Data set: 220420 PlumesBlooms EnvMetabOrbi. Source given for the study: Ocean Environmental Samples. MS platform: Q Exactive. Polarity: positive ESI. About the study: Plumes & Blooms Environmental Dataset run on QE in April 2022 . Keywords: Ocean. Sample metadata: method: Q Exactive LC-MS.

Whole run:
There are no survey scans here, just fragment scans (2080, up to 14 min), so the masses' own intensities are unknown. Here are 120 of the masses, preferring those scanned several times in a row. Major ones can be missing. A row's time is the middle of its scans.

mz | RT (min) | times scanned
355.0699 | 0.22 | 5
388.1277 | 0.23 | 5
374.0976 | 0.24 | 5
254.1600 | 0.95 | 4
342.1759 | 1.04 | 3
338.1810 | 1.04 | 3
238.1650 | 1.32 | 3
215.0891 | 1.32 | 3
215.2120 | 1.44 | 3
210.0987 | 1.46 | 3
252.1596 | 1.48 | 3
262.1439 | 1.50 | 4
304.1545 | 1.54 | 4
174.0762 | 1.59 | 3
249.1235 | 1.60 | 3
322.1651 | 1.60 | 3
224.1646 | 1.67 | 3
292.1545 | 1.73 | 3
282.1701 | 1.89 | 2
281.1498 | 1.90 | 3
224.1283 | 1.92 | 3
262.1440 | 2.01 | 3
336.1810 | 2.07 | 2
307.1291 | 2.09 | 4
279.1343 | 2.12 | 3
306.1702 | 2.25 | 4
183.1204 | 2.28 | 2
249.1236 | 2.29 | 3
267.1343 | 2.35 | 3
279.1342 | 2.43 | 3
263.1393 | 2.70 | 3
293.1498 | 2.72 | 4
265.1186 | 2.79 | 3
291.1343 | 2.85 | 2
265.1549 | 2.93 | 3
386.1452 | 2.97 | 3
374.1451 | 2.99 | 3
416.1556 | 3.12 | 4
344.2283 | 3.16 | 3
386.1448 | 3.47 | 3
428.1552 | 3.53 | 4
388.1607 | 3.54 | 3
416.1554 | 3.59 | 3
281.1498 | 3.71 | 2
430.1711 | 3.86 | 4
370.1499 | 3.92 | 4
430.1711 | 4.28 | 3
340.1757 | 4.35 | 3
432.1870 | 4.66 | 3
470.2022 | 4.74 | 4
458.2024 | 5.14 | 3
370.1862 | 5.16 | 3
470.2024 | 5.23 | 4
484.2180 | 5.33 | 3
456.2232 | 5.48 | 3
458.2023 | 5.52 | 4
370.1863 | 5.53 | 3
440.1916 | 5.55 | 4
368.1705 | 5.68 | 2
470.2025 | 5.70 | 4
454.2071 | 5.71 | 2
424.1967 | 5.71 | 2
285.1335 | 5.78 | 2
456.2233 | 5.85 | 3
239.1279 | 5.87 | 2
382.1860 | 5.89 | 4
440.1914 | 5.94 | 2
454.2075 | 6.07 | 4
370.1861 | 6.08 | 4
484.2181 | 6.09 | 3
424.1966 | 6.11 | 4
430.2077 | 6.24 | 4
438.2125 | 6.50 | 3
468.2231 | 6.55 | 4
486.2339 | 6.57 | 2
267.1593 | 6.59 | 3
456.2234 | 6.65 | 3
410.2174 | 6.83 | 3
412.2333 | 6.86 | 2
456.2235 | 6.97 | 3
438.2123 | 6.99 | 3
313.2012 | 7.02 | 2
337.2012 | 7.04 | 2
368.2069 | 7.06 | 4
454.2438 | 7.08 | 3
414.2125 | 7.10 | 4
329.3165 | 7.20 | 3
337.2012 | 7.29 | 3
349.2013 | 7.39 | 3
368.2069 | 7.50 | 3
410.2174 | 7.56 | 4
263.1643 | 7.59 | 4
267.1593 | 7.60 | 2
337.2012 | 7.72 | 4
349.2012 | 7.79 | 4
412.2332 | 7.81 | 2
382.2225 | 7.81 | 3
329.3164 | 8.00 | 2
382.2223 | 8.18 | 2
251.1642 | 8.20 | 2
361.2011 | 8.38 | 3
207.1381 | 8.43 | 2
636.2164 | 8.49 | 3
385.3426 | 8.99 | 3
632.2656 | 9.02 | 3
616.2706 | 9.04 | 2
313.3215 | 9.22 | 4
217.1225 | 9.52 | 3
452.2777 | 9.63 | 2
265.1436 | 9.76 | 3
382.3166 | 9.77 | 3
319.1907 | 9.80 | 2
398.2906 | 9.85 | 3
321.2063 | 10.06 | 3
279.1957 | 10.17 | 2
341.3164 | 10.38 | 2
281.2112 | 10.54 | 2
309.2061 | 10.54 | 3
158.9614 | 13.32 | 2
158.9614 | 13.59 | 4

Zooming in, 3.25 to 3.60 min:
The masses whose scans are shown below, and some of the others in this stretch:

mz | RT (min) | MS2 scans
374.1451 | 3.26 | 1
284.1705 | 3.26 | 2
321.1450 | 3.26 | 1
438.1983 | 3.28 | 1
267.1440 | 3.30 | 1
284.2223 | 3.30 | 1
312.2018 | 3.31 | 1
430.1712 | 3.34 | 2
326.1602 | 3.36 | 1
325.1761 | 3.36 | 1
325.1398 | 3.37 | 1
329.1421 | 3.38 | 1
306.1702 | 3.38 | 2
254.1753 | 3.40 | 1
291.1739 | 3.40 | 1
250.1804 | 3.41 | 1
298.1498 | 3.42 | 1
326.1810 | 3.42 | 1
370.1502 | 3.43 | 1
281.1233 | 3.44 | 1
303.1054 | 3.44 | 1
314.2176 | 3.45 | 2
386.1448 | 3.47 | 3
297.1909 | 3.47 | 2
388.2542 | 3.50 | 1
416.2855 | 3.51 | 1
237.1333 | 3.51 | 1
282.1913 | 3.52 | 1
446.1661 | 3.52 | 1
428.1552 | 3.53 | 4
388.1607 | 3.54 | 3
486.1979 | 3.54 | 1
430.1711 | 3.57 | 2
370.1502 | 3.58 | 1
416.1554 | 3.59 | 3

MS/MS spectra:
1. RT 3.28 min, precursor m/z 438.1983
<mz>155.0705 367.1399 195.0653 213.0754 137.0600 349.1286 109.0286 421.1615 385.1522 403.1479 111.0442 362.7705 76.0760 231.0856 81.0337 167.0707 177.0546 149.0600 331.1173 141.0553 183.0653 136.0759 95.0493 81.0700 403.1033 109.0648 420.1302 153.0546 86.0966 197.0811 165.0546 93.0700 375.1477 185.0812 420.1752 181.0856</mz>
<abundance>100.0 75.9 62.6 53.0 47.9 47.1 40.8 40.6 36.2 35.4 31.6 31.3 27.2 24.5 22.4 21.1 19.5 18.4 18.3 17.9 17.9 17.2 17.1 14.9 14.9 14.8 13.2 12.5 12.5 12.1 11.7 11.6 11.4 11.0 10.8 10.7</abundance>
Tentative composition C18H32NO11+. Confidence 0.75.
Peaks: 81.0337 C5H5O+ | 81.0700 C6H9+ | 93.0700 C7H9+ | 95.0493 C6H7O+ | 109.0286 C6H5O2+ | 109.0648 C7H9O+ | 111.0442 C6H7O2+ | 137.0600 C8H9O2+ | 141.0553 C7H9O3+ | 149.0600 C9H9O2+ | 153.0546 C8H9O3+ | 155.0705 C8H11O3+ | 165.0546 C9H9O3+ | 167.0707 C9H11O3+ | 177.0546 C10H9O3+ | 181.0856 C10H13O3+ | 183.0653 C9H11O4+ | 185.0812 C9H13O4+ | 195.0653 C10H11O4+ | 197.0811 C10H13O4+ | 213.0754 C10H13O5+ | 231.0856 C10H15O6+ | 349.1286 C18H21O7+ | 367.1399 C18H23O8+

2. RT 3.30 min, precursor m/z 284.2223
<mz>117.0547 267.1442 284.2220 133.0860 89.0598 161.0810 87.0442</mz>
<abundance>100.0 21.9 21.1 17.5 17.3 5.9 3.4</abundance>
Tentative composition C16H30NO3+. Confidence 0.56.
Peaks: 117.0547 C5H9O3+ | 284.2220 precursor

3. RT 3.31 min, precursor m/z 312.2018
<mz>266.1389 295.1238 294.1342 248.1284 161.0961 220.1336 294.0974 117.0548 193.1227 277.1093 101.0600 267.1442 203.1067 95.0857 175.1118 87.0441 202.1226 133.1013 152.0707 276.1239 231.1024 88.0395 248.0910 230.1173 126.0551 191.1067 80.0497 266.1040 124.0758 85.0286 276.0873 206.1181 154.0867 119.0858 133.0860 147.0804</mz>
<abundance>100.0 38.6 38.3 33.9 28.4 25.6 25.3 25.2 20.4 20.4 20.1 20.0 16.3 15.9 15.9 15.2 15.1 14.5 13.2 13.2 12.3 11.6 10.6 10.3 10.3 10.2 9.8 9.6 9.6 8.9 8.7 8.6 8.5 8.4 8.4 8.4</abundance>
Composition C13H30NO7+; not identified further. This scan alone may not settle the call.

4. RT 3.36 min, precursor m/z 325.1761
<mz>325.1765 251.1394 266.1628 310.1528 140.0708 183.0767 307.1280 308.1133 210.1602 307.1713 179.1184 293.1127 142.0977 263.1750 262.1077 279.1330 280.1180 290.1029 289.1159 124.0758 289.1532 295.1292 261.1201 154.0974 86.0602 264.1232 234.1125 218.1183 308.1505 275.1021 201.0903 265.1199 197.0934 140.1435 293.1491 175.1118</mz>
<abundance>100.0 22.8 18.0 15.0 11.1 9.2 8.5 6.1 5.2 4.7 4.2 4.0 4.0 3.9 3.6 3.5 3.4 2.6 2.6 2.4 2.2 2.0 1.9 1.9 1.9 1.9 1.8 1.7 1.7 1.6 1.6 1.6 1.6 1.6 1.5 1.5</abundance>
Tentative composition C16H25N2O5+. Confidence 0.69.
Peaks: 86.0602 C4H8NO+ | 124.0758 C7H10NO+ | 140.0708 C7H10NO2+ | 140.1435 C9H18N+ | 175.1118 C12H15O+ | 179.1184 C10H15N2O+ | 183.0767 C8H11N2O3+ | 201.0903 C13H13O2+ | 218.1183 C13H16NO2+ | 234.1125 C13H16NO3+ | 251.1394 C13H19N2O3+ | 262.1077 C14H16NO4+ | 263.1750 C15H23N2O2+ | 264.1232 C14H18NO4+ | 266.1628 C14H22N2O3+• | 280.1180 C14H18NO5+ | 293.1491 C15H21N2O4+ | 295.1292 C14H19N2O5+ | 308.1505 C16H22NO5+ | 310.1528 C15H22N2O5+• | 325.1765 precursor

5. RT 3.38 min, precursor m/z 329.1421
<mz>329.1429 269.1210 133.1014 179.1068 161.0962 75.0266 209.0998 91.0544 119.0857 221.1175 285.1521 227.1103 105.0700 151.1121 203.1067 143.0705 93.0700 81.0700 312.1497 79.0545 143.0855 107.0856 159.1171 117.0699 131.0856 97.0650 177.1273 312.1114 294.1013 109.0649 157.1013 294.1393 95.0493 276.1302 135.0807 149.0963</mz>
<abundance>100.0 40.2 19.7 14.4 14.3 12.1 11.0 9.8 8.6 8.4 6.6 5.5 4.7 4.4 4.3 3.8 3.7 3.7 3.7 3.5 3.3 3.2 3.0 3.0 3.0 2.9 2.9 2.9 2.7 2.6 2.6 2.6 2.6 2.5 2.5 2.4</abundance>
Mass differences fit CO2 to 285.1521, C2H4O2 to 269.1210. Formula candidates: C16H25O5S+, score 0.83. Assuming C16H25O5S+: assigned product ions: 285.1521 C15H25O3S+, 269.1210 C14H21O3S+, 227.1103 C12H19O2S+, 221.1175 C13H17O3+, 209.0998 C12H17OS+, 203.1067 C13H15O2+, 179.1068 C11H15O2+, 177.1273 C12H17O+, 161.0962 C11H13O+, 159.1171 C12H15+, 157.1013 C12H13+, 151.1121 C10H15O+, 149.0963 C10H13O+, 143.0855 C11H11+, 143.0705 C7H11O3+, 135.0807 C9H11O+, 133.1014 C10H13+, 131.0856 C10H11+, 119.0857 C9H11+, 117.0699 C9H9+, 109.0649 C7H9O+, 107.0856 C8H11+, 105.0700 C8H9+, 97.0650 C6H9O+, 95.0493 C6H7O+, 93.0700 C7H9+, 91.0544 C7H7+, 81.0700 C6H9+, 79.0545 C6H7+, 75.0266 C3H7S+.

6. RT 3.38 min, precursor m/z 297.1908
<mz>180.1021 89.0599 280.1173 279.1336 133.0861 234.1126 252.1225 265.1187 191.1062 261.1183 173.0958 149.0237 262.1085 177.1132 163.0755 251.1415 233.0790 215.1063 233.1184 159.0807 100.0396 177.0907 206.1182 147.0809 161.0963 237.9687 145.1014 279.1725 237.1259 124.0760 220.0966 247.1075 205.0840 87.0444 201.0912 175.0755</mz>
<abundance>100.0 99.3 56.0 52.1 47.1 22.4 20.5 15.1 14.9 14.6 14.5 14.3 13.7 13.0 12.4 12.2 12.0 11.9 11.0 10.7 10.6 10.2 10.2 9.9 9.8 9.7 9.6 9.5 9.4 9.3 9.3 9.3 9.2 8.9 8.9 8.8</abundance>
Small ions: 133.0861 C6H13O3+, 124.0760 C7H10NO+, 100.0396 C4H6NO2+, 89.0599 C4H9O2+, 87.0444 C4H7O2+. Often a marker: 133.0861 (polyethylene glycol unit), 89.0599 (polyethylene glycol unit); isomers are possible.

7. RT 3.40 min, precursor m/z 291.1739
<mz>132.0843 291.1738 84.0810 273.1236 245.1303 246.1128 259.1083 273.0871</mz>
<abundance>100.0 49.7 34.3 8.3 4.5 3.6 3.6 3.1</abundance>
C13H27N2O3S+; most likely C13H26N2O3S as [M+H]+. No structure assigned. Confidence 0.99. Likely class: Carboxylic acids and derivatives.
Peaks: 84.0810 C5H10N+ | 132.0843 C6H14NS+ | 291.1738 precursor

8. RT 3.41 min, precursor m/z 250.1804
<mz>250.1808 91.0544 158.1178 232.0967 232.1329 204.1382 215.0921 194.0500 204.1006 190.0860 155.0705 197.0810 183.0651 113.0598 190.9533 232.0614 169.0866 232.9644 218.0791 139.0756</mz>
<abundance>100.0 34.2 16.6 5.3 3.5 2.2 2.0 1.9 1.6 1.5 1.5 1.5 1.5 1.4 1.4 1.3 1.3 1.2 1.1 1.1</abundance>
Formula candidates: C15H24NO2+, score 0.84. The first would be C15H23NO2 as [M+H]+. Assuming C15H24NO2+: assigned product ions: 204.1382 C13H18NO+, 158.1178 C8H16NO2+, 113.0598 C6H9O2+, 91.0544 C7H7+.

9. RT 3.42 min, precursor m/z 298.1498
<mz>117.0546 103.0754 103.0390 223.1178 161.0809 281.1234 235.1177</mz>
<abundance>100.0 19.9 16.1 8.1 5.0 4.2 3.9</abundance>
Tentatively COC(=O)COCCOCCOCCOCC(=O)O (C11H20O8, [M+NH4]+). Confidence 0.57. Likely class: Carboxylic acids and derivatives.
Possible structures for C11H20O8 [M+NH4]+ (probability): COC(=O)COCCOCCOCCOCC(=O)O, p=57% | other, p=43%
Peaks: 103.0390 C4H7O3+ | 103.0754 C5H11O2+ | 117.0546 C5H9O3+ | 161.0809 C7H13O4+ | 223.1178 C9H19O6+ | 281.1234 C11H21O8+

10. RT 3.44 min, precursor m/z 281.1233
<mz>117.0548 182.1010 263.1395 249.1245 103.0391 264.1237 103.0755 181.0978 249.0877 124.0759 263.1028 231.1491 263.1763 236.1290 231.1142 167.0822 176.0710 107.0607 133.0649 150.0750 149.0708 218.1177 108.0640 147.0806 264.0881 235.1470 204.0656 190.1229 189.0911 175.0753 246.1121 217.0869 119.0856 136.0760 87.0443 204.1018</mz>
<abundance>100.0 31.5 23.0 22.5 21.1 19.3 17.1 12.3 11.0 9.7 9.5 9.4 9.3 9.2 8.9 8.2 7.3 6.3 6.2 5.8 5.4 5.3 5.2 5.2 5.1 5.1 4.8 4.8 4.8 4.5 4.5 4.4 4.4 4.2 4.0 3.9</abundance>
Comes out with scan 9, and together they fit one molecule, C11H20O8, as [M+NH4]+ there and [M+H]+ here. So this ion is probably C11H21O8+.
Possible structures for C11H20O8 [M+H]+ (probability): COC(=O)COCCOCCOCCOCC(=O)O, p=26% | other, p=74%
Peaks: 87.0443 C4H7O2+ | 103.0391 C4H7O3+ | 103.0755 C5H11O2+ | 117.0548 C5H9O3+ | 119.0856 C9H11+ | 133.0649 C9H9O+ | 147.0806 C10H11O+

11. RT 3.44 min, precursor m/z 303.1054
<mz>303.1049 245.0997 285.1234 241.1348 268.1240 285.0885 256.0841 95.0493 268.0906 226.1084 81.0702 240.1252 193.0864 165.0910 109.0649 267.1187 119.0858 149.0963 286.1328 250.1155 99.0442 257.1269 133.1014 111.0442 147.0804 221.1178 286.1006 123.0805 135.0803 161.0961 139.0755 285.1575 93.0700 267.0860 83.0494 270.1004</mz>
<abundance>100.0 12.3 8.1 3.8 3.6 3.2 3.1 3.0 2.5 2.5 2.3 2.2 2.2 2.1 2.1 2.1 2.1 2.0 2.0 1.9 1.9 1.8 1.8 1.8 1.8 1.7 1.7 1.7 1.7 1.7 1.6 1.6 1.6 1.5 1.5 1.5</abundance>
Appears at about the same time as scan 9, and together they fit one molecule, C11H20O8, as [M+NH4]+ there and [M+Na]+ here. The ion is then C11H20NaO8+.

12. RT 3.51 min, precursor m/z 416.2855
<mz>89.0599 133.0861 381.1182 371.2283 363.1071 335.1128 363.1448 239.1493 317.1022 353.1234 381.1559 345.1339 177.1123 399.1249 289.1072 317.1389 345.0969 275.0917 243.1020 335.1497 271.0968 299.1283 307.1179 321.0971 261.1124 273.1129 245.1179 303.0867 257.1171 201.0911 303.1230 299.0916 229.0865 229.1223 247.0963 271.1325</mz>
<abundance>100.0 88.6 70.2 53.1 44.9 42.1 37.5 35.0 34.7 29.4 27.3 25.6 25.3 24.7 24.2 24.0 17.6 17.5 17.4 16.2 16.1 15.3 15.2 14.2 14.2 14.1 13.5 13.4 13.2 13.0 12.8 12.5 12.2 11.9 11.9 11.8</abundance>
Composition C18H42NO9+; not identified further. This scan alone may not settle the call. Much of the strong signal is not assigned to this ion.

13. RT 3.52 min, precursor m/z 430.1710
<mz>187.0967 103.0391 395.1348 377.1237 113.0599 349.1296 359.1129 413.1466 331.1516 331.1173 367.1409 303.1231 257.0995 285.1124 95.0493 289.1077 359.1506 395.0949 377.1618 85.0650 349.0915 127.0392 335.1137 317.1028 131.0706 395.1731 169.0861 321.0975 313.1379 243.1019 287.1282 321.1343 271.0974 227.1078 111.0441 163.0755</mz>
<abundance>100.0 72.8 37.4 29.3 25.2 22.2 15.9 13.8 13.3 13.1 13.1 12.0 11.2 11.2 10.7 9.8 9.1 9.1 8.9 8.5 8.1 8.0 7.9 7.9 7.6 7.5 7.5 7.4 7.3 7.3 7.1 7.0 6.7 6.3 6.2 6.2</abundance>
C19H28NO10+; most likely C19H24O10 as [M+NH4]+. No structure assigned. Confidence 0.89.
Peaks: 85.0650 C5H9O+ | 95.0493 C6H7O+ | 103.0391 C4H7O3+ | 111.0441 C6H7O2+ | 113.0599 C6H9O2+ | 127.0392 C6H7O3+ | 131.0706 C6H11O3+ | 163.0755 C10H11O2+ | 169.0861 C9H13O3+ | 187.0967 C9H15O4+ | 227.1078 C15H15O2+ | 271.0974 C16H15O4+ | 285.1124 C17H17O4+ | 287.1282 C17H19O4+ | 289.1077 C16H17O5+ | 303.1231 C17H19O5+ | 317.1028 C17H17O6+ | 321.0975 C16H17O7+ | 321.1343 C17H21O6+ | 331.1173 C18H19O6+ | 335.1137 C17H19O7+ | 349.0915 C17H17O8+ | 349.1296 C18H21O7+ | 359.1129 C19H19O7+ | 377.1237 C19H21O8+ | 395.1348 C19H23O9+

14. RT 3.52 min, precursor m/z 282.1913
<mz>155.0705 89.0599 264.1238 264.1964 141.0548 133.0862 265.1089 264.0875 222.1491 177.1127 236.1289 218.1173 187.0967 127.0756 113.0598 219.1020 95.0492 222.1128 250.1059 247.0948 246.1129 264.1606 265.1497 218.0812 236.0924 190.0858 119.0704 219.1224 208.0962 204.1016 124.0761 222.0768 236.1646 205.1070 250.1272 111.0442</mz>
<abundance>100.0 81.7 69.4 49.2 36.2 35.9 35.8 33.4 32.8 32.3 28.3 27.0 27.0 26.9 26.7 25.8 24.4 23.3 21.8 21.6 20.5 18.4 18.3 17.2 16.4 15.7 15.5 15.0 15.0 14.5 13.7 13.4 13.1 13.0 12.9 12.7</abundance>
Tentative composition C12H28NO6+.

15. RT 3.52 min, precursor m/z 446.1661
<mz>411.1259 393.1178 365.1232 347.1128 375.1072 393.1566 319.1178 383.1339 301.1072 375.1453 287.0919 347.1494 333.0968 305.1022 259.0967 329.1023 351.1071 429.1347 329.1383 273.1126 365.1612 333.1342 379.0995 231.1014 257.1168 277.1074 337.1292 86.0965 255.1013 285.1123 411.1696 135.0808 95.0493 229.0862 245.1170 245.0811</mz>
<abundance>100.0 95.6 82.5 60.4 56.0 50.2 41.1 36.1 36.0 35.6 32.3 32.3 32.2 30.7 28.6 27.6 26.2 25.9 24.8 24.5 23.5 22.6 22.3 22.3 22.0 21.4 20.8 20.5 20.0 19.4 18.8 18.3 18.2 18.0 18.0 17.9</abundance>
Composition C19H28NO11+; not identified further. Confidence 0.95.
Peaks: 95.0493 C6H7O+ | 135.0808 C9H11O+ | 229.0862 C14H13O3+ | 231.1014 C14H15O3+ | 245.0811 C14H13O4+ | 245.1170 C15H17O3+ | 255.1013 C16H15O3+ | 257.1168 C16H17O3+ | 273.1126 C16H17O4+ | 277.1074 C15H17O5+ | 285.1123 C17H17O4+ | 287.0919 C16H15O5+ | 301.1072 C17H17O5+ | 305.1022 C16H17O6+ | 319.1178 C17H19O6+ | 329.1023 C18H17O6+ | 333.0968 C17H17O7+ | 333.1342 C18H21O6+ | 337.1292 C17H21O7+ | 347.1128 C18H19O7+ | 351.1071 C17H19O8+ | 365.1232 C18H21O8+ | 375.1072 C19H19O8+ | 383.1339 C18H23O9+ | 393.1178 C19H21O9+

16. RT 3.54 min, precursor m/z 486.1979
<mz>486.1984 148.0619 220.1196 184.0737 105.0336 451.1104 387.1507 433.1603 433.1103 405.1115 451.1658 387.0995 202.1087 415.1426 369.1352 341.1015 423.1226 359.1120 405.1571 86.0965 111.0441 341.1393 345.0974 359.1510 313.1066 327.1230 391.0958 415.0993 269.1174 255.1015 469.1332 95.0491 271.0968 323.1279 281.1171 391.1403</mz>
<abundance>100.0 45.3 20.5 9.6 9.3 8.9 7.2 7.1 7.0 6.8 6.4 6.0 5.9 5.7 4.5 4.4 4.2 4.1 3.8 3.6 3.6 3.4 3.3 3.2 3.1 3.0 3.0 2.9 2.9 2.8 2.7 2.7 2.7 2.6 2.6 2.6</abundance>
Small ions: 148.0619 C6H6N5+, 111.0441 C6H7O2+, 95.0491 C6H7O+, 86.0965 C5H12N+.

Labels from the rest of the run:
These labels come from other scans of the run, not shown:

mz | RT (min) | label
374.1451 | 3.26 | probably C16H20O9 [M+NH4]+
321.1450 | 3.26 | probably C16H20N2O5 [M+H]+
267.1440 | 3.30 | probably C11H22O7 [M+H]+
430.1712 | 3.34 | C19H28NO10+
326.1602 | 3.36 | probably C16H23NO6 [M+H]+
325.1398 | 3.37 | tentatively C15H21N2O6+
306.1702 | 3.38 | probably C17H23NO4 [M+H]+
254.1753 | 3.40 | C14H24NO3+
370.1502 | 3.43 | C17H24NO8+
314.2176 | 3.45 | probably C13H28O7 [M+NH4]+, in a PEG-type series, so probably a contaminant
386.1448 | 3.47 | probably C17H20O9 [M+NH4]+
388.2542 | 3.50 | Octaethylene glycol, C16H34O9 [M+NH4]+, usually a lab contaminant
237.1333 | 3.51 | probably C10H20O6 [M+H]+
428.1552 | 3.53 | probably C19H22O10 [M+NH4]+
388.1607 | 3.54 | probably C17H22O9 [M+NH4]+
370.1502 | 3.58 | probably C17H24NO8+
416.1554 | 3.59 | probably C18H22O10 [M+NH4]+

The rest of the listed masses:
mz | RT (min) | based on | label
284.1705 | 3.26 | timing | probably [M+NH4]+ of the molecule that gives 267.1440 (C11H22O7)
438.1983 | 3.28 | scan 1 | tentatively C18H32NO11+
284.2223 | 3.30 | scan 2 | tentatively C16H30NO3+
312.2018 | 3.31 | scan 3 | probably C13H30NO7+
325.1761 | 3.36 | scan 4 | tentatively C16H25N2O5+
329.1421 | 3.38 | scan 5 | unknown
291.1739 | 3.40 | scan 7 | probably C13H26N2O3S [M+H]+
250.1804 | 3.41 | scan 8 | unknown
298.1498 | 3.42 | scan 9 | tentatively COC(=O)COCCOCCOCCOCC(=O)O, C11H20O8 [M+NH4]+, usually a lab contaminant
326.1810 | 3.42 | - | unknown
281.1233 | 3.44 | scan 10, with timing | probably [M+H]+ of the molecule that gives 298.1498 (tentatively COC(=O)COCCOCCOCCOCC(=O)O), usually a lab contaminant
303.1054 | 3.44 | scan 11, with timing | probably [M+Na]+ of the molecule that gives 298.1498 (tentatively COC(=O)COCCOCCOCCOCC(=O)O), usually a lab contaminant
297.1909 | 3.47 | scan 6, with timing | probably [M+H]+ of the molecule that gives 314.2176 (C13H28O7), in a PEG-type series, so probably a contaminant
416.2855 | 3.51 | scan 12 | probably C18H42NO9+ (the spectrum may be mixed), in a PEG-type series, so probably a contaminant
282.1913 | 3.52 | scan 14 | tentatively C12H28NO6+
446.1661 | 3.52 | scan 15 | C19H28NO11+
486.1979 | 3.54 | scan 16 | unknown
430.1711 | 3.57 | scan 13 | probably C19H24O10 [M+NH4]+

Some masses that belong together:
- At 3.30 min, 2 masses probably come from one molecule, C11H22O7: 267.1440 [M+H]+ and 284.1705 [M+NH4]+.
- At 3.42 min, 3 masses probably come from one molecule, tentatively COC(=O)COCCOCCOCCOCC(=O)O (C11H20O8), usually a lab contaminant: 298.1498 [M+NH4]+, 281.1233 [M+H]+ and 303.1054 [M+Na]+.
- At 3.45 min, 2 masses probably come from one molecule, C13H28O7, in a PEG-type series, so probably a contaminant: 314.2176 [M+NH4]+ and 297.1909 [M+H]+.